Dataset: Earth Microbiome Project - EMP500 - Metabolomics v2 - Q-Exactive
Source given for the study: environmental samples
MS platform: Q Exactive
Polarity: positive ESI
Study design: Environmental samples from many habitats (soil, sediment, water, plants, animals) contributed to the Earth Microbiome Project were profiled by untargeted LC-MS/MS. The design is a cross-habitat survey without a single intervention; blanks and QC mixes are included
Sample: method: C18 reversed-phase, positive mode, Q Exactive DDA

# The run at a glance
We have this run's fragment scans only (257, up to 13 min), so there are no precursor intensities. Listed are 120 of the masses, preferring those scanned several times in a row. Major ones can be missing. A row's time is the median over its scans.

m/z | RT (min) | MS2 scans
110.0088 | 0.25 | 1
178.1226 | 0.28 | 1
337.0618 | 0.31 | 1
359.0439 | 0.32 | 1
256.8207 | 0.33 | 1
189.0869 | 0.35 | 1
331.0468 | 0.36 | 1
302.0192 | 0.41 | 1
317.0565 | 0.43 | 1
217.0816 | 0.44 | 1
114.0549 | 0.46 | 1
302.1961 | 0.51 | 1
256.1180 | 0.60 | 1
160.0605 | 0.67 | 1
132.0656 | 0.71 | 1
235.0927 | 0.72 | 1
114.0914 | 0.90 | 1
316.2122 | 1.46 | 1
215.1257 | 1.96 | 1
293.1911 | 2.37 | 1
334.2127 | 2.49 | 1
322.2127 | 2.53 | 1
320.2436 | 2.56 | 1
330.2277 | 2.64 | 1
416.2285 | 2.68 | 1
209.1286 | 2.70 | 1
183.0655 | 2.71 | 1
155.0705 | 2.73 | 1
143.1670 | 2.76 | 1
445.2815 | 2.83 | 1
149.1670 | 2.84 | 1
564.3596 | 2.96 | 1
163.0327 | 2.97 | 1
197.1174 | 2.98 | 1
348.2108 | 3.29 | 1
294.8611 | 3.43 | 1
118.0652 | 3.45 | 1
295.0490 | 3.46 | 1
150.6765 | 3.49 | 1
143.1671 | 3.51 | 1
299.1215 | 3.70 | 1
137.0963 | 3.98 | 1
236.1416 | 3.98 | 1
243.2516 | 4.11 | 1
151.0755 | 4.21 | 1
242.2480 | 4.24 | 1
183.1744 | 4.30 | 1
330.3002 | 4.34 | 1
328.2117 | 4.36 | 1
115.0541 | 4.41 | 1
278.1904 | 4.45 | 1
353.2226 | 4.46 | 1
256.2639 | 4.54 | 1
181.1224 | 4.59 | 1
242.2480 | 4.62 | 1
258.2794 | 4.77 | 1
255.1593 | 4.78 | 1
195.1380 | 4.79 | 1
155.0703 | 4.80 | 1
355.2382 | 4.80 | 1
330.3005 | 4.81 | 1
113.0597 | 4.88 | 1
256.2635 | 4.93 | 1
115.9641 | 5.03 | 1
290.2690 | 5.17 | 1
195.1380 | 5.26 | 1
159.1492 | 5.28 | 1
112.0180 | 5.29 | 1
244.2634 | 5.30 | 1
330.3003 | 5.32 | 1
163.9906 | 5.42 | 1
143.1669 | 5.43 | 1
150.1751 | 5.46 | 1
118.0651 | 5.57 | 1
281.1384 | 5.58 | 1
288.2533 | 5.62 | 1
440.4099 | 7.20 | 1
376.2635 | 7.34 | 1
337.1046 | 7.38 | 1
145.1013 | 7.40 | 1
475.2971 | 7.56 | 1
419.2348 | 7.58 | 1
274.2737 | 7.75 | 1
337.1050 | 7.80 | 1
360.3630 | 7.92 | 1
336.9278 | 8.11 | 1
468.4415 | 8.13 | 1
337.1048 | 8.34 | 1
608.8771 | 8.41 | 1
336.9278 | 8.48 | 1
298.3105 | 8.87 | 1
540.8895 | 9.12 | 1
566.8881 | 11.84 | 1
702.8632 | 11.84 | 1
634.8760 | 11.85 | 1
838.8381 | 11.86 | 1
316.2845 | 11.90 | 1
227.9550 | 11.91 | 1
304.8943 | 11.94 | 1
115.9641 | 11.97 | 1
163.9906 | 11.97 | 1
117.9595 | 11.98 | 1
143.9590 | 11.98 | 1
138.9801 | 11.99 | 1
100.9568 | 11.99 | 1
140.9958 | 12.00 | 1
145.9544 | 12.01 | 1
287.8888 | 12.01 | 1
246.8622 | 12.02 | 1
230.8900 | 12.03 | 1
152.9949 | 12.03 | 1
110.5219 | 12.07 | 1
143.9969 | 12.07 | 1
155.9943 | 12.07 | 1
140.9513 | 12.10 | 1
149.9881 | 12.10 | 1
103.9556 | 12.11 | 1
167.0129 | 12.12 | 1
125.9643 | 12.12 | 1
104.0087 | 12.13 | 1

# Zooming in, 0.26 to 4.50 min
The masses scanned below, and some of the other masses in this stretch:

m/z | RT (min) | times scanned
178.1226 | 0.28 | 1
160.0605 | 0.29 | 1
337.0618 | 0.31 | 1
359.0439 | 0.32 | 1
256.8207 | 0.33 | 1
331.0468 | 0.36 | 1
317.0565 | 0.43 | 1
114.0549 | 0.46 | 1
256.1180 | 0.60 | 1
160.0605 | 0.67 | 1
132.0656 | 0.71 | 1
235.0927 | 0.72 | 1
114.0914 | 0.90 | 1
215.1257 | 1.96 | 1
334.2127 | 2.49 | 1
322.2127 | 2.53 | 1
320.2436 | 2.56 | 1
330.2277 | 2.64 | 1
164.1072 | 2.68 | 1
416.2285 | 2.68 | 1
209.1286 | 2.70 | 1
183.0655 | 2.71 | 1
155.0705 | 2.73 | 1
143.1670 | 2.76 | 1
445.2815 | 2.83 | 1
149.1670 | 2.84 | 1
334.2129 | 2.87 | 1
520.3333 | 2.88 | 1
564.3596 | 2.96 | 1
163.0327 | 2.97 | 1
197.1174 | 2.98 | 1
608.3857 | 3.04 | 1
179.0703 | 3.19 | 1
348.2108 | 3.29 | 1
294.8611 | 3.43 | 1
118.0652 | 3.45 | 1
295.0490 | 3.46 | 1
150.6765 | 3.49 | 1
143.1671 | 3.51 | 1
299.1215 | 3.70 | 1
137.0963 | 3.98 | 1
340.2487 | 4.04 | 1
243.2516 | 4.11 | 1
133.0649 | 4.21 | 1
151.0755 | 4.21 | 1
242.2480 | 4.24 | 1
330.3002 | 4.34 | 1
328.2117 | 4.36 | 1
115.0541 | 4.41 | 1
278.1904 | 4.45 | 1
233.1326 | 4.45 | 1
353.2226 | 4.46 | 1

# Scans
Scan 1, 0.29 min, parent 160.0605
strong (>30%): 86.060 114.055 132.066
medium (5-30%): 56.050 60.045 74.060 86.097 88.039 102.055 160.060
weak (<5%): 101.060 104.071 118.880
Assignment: Composition C6H10NO4+; not identified further. May be an in-source fragment. (p = 1.00).
Fragment ions:
56.050: C3H6N+
60.045: C2H6NO+
74.060: C3H8NO+
86.060: C4H8NO+
88.039: C3H6NO2+
102.055: C4H8NO2+
104.071: C4H10NO2+
114.055: C5H8NO2+
132.066: C5H10NO3+
160.060: C6H10NO4+ (precursor)

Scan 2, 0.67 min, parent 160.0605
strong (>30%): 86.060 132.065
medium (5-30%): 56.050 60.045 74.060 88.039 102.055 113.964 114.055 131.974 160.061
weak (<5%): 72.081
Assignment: Composition C6H10NO4+; not identified further. May be an in-source fragment. (p = 1.00).
Fragment ions:
56.050: C3H6N+
60.045: C2H6NO+
74.060: C3H8NO+
86.060: C4H8NO+
88.039: C3H6NO2+
102.055: C4H8NO2+
114.055: C5H8NO2+
132.065: C5H10NO3+
160.061: C6H10NO4+ (precursor)

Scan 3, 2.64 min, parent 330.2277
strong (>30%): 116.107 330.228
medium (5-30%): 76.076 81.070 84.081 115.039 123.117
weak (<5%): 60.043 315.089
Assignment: Likely formula C17H31NO5 ([M+H]+, ion C17H32NO5+). (p = 0.96).
Fragment ions:
76.076: C3H10NO+
81.070: C6H9+
84.081: C5H10N+
115.039: C5H7O3+
116.107: C6H14NO+
123.117: C9H15+
330.228: C17H32NO5+ (precursor)
Possible structures for C17H31NO5 [M+H]+ (probability):
COCCN1C(C)(C)CC(OC(=O)CCCC(=O)O)CC1(C)C (in silico): 9%
COCCN1C(C)(C)CC(OC(=O)CCC(=O)OC)CC1(C)C (in silico): 6%
none of these: 85%

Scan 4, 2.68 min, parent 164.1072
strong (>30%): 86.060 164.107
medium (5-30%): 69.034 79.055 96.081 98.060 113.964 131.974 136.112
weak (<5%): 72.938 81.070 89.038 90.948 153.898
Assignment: Composition C10H14NO+; not identified further. (p = 0.99).
Fragment ions:
69.034: C4H5O+
79.055: C6H7+
81.070: C6H9+
86.060: C4H8NO+
89.038: C7H5+
96.081: C6H10N+
98.060: C5H8NO+
136.112: C9H14N+
164.107: C10H14NO+ (precursor)

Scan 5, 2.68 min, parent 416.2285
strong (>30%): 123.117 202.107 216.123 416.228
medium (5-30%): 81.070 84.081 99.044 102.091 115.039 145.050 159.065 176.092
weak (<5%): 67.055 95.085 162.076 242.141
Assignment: Likely formula C20H33NO8 ([M+H]+, ion C20H34NO8+). (p = 0.95).
Fragment ions:
81.070: C6H9+
84.081: C5H10N+
99.044: C5H7O2+
102.091: C5H12NO+
115.039: C5H7O3+
123.117: C9H15+
145.050: C6H9O4+
159.065: C7H11O4+
176.092: C7H14NO4+
202.107: C9H16NO4+
216.123: C10H18NO4+
416.228: C20H34NO8+ (precursor)

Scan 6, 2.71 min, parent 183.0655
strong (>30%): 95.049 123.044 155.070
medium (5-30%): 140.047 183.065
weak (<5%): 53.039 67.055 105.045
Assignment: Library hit: Syringaldehyde; C9H10O4; [M+H]+; COc1cc(C=O)cc(OC)c1O.
Fragment ions:
53.039: C4H5+
67.055: C5H7+
95.049: C6H7O+
123.044: C7H7O2+
140.047: C7H8O3+•
155.070: C8H11O3+
183.065: C9H11O4+ (precursor)

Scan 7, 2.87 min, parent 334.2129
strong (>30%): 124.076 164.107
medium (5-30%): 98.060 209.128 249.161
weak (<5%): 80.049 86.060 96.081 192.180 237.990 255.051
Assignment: Likely formula C18H27N3O3 ([M+H]+, ion C18H28N3O3+). (p = 0.92).
Fragment ions:
86.060: C4H8NO+
98.060: C5H8NO+
124.076: C7H10NO+
164.107: C10H14NO+
209.128: C11H17N2O2+
249.161: C14H21N2O2+
Possible structures for C18H27N3O3 [M+H]+ (probability):
O=C1CCCN1C=CCC(CCN1CCCC1=O)N1CCCC1=O (in silico): 7%
O=C1CCCN1C1CC(N2CCCC2=O)CC(N2CCCC2=O)C1 (in silico): 3%
none of these: 90%

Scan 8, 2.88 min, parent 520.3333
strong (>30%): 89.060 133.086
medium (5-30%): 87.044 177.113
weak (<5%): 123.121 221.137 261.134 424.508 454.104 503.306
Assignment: Neutral formula C22H46O12 ([M+NH4]+); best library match undecaethylene glycol, SMILES OCCOCCOCCOCCOCCOCCOCCOCCOCCOCCOCCO.
Fragment ions:
87.044: C4H7O2+
89.060: C4H9O2+ from *CCOCCO
133.086: C6H13O3+ from *CCOCCOCCO
177.113: C8H17O4+ from *CCOCCOCCOCCO
503.306: C22H47O12+

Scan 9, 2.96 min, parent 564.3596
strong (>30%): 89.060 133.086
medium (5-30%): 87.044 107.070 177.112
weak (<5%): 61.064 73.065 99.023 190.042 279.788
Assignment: Best structure, with high confidence: dodecaethylene glycol, OCCOCCOCCOCCOCCOCCOCCOCCOCCOCCOCCOCCO (C24H50O13, [M+NH4]+). (p = 0.96).
Fragment ions:
87.044: C4H7O2+
89.060: C4H9O2+ from *CCOCCO
107.070: C4H11O3+ from *OCCOCCO
133.086: C6H13O3+ from *CCOCCOCCO
177.112: C8H17O4+ from *CCOCCOCCOCCO
Possible structures for C24H50O13 [M+NH4]+ (probability):
dodecaethylene glycol, OCCOCCOCCOCCOCCOCCOCCOCCOCCOCCOCCOCCO: 96%
none of these: 4%

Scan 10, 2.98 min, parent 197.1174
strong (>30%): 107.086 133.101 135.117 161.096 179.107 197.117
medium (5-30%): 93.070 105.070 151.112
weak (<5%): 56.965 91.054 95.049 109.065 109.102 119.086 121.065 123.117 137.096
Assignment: Putatively Loliolide (C11H16O3, [M+H]+): CC1(C)CC(O)CC2(C)OC(=O)C=C12.
Fragment ions:
91.054: C7H7+
93.070: C7H9+
95.049: C6H7O+
105.070: C8H9+
107.086: C8H11+
109.065: C7H9O+
109.102: C8H13+
119.086: C9H11+
121.065: C8H9O+
123.117: C9H15+
133.101: C10H13+
135.117: C10H15+
137.096: C9H13O+
151.112: C10H15O+
161.096: C11H13O+
179.107: C11H15O2+
197.117: C11H17O3+ (precursor)

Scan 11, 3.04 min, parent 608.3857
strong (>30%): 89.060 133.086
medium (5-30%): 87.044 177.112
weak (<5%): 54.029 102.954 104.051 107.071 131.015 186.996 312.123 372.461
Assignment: Best structure, with high confidence: HO-PEG13-OH, OCCOCCOCCOCCOCCOCCOCCOCCOCCOCCOCCOCCOCCO (C26H54O14, [M+NH4]+). (p = 0.96).
Fragment ions:
87.044: C4H7O2+
89.060: C4H9O2+ from *CCOCCO
107.071: C4H11O3+ from *OCCOCCO
133.086: C6H13O3+ from *CCOCCOCCO
177.112: C8H17O4+ from *CCOCCOCCOCCO
Possible structures for C26H54O14 [M+NH4]+ (probability):
HO-PEG13-OH, OCCOCCOCCOCCOCCOCCOCCOCCOCCOCCOCCOCCOCCO: 96%
none of these: 4%

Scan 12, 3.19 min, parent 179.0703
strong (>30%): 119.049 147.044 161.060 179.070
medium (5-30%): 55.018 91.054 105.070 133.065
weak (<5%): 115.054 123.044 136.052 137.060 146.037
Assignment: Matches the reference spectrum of Coniferyl aldehyde. Formula C10H10O3, ion [M+H]+, structure COc1cc(C=CC=O)ccc1O.
Fragment ions:
55.018: C3H3O+
91.054: C7H7+ benzyl/tropylium
105.070: C8H9+
115.054: C9H7+
119.049: C8H7O+
123.044: C7H7O2+ from *c1ccc(O)c(OC)c1
133.065: C9H9O+
137.060: C8H9O2+
147.044: C9H7O2+ coumaroyl acylium
161.060: C10H9O2+
179.070: C10H11O3+ (precursor)

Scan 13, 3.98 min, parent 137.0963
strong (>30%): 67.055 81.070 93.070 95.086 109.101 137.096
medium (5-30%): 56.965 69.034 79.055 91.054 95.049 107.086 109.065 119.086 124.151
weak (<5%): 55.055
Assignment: Composition C9H13O+; not identified further. (p = 1.00).
Fragment ions:
55.055: C4H7+
67.055: C5H7+
69.034: C4H5O+
79.055: C6H7+
81.070: C6H9+
91.054: C7H7+
93.070: C7H9+
95.049: C6H7O+
95.086: C7H11+
107.086: C8H11+
109.065: C7H9O+
109.101: C8H13+
119.086: C9H11+
137.096: C9H13O+ (precursor)

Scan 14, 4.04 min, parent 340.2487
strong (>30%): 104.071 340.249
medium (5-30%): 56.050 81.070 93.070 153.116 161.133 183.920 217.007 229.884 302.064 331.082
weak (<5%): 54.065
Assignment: Composition C19H34NO4+; not identified further. (p = 1.00).
Fragment ions:
56.050: C3H6N+
81.070: C6H9+
93.070: C7H9+
104.071: C4H10NO2+
161.133: C12H17+
340.249: C19H34NO4+ (precursor)

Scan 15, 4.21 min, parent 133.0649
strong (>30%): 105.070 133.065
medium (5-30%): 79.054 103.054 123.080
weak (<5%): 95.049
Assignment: Composition C9H9O+; not identified further. (p = 1.00).
Fragment ions:
79.054: C6H7+
95.049: C6H7O+
103.054: C8H7+
105.070: C8H9+
133.065: C9H9O+ (precursor)

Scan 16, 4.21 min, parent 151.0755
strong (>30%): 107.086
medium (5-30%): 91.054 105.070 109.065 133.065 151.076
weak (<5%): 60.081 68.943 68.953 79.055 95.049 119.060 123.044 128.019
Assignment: Likely formula C9H10O2 ([M+H]+, ion C9H11O2+). (p = 0.98). Likely class: Benzene and substituted derivatives.
Fragment ions:
91.054: C7H7+
105.070: C8H9+
107.086: C8H11+
109.065: C7H9O+
123.044: C7H7O2+
133.065: C9H9O+
151.076: C9H11O2+ (precursor)
Possible structures for C9H10O2 [M+H]+ (probability):
3,4-Dimethylbenzoic acid, Cc1ccc(C(=O)O)cc1C: 23%
Hydrocinnamic acid, O=C(O)CCc1ccccc1: 9%
3,5-dimethylbenzoic acid, Cc1cc(C)cc(C(=O)O)c1: 8%
2,3-dimethylbenzoic acid, Cc1cccc(C(=O)O)c1C: 7%
2,4-dimethylbenzoic acid, Cc1ccc(C(=O)O)c(C)c1: 5%
none of these: 48%

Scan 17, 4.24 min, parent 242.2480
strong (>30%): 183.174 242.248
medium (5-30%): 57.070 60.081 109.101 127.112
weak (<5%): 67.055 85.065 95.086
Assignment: Likely formula C15H32NO ([M]+, ion C15H32NO+). (p = 0.90).
Fragment ions:
57.070: C4H9+
60.081: C3H10N+
109.101: C8H13+
127.112: C8H15O+
183.174: C12H23O+
242.248: C15H32NO+ (precursor)
Possible structures for C15H32NO [M]+ (probability):
CCCCCCCC(=O)CCCC[N+](C)(C)C (in silico): 20%
none of these: 80%

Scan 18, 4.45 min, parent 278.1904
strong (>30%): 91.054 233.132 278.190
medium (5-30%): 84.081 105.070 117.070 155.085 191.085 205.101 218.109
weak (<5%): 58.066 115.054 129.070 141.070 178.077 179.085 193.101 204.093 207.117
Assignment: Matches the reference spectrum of Amitriptyline. Formula C20H23N, ion [M+H]+, structure CN(C)CCC=C1c2ccccc2CCc2ccccc21.
Fragment ions:
58.066: C3H8N+ dimethyliminium
84.081: C5H10N+
91.054: C7H7+ benzyl/tropylium
105.070: C8H9+
115.054: C9H7+
117.070: C9H9+
129.070: C10H9+
141.070: C11H9+
155.085: C12H11+
179.085: C14H11+
191.085: C15H11+
193.101: C15H13+
205.101: C16H13+ from *C=C1c2ccccc2CCc2ccccc21
207.117: C16H15+ from *C=C1c2ccccc2CCc2ccccc21
218.109: C17H14+•
233.132: C18H17+
278.190: C20H24N+ (precursor)

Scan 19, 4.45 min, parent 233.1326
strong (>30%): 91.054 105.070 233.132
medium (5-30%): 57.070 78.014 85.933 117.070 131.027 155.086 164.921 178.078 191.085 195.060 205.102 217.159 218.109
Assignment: Composition C18H17+; not identified further. (p = 1.00).
Fragment ions:
57.070: C4H9+
91.054: C7H7+
105.070: C8H9+
117.070: C9H9+
155.086: C12H11+
178.078: C14H10+•
191.085: C15H11+
205.102: C16H13+
218.109: C17H14+•
233.132: C18H17+ (precursor)
Possible structures (probability):
C=CC=C1c2ccccc2CCc2ccccc21 as [M+H]+: 11%
OCCC=C1c2ccccc2CCc2ccccc21 as [M+H-H2O]+: 3%
none of these: 86%

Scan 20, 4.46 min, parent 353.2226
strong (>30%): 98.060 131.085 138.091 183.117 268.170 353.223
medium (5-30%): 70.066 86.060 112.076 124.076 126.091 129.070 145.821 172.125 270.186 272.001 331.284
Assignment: Composition C22H29N2O2+; not identified further. (p = 0.99).
Fragment ions:
70.066: C4H8N+
86.060: C4H8NO+
98.060: C5H8NO+
112.076: C6H10NO+
124.076: C7H10NO+
126.091: C7H12NO+
129.070: C10H9+
131.085: C10H11+
138.091: C8H12NO+
172.125: C13H16+•
183.117: C14H15+
268.170: C18H22NO+
270.186: C18H24NO+
353.223: C22H29N2O2+ (precursor)

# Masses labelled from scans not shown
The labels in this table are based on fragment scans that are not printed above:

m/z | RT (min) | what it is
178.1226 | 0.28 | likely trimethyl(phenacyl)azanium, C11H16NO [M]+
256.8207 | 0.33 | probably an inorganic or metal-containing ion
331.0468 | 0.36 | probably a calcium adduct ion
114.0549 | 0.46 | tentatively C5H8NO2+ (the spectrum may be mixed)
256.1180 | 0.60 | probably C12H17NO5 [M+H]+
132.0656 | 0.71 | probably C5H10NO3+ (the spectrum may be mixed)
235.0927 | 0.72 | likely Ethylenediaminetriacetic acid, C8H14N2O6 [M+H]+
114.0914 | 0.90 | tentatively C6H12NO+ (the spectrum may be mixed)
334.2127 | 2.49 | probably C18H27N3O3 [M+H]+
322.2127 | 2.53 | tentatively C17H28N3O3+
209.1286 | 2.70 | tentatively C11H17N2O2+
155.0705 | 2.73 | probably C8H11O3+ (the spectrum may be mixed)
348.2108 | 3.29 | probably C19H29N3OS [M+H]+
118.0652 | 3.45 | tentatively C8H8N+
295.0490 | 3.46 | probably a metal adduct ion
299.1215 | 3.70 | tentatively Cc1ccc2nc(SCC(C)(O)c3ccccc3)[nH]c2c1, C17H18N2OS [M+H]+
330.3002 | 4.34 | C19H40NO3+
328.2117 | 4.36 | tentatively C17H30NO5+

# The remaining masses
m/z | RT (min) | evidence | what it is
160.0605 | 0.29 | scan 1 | C6H10NO4+
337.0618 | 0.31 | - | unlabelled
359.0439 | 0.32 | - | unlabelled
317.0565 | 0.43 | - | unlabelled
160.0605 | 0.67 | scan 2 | C6H10NO4+
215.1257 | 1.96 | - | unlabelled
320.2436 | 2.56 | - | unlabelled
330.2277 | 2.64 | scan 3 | probably C17H31NO5 [M+H]+
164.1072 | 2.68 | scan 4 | C10H14NO+
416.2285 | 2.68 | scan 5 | probably C20H33NO8 [M+H]+
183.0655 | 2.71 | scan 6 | putatively Syringaldehyde, C9H10O4 [M+H]+
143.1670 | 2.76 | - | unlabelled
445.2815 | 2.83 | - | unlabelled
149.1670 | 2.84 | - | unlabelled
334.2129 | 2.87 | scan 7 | probably C18H27N3O3 [M+H]+
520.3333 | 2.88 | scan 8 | putatively undecaethylene glycol, C22H46O12 [M+NH4]+, usually a lab contaminant
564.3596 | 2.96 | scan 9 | dodecaethylene glycol, C24H50O13 [M+NH4]+, usually a lab contaminant
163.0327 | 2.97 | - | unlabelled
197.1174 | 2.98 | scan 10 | putatively Loliolide, C11H16O3 [M+H]+
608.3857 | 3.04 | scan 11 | HO-PEG13-OH, C26H54O14 [M+NH4]+, usually a lab contaminant
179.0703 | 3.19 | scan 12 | putatively Coniferyl aldehyde, C10H10O3 [M+H]+
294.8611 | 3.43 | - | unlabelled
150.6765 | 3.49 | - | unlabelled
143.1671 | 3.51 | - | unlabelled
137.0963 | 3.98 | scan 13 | C9H13O+
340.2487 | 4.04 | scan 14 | C19H34NO4+
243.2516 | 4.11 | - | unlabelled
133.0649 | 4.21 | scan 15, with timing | probably [M+H-H2O]+ of the molecule that gives 151.0755 (C9H10O2)
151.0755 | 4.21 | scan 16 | probably C9H10O2 [M+H]+
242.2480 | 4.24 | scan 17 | probably C15H32NO [M]+
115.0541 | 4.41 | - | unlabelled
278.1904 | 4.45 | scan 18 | putatively Amitriptyline, C20H23N [M+H]+
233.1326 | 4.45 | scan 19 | C18H17+
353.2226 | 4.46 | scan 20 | C22H29N2O2+

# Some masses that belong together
- At 4.21 min, 2 masses probably come from one molecule, C9H10O2: 151.0755 [M+H]+ and 133.0649 [M+H-H2O]+.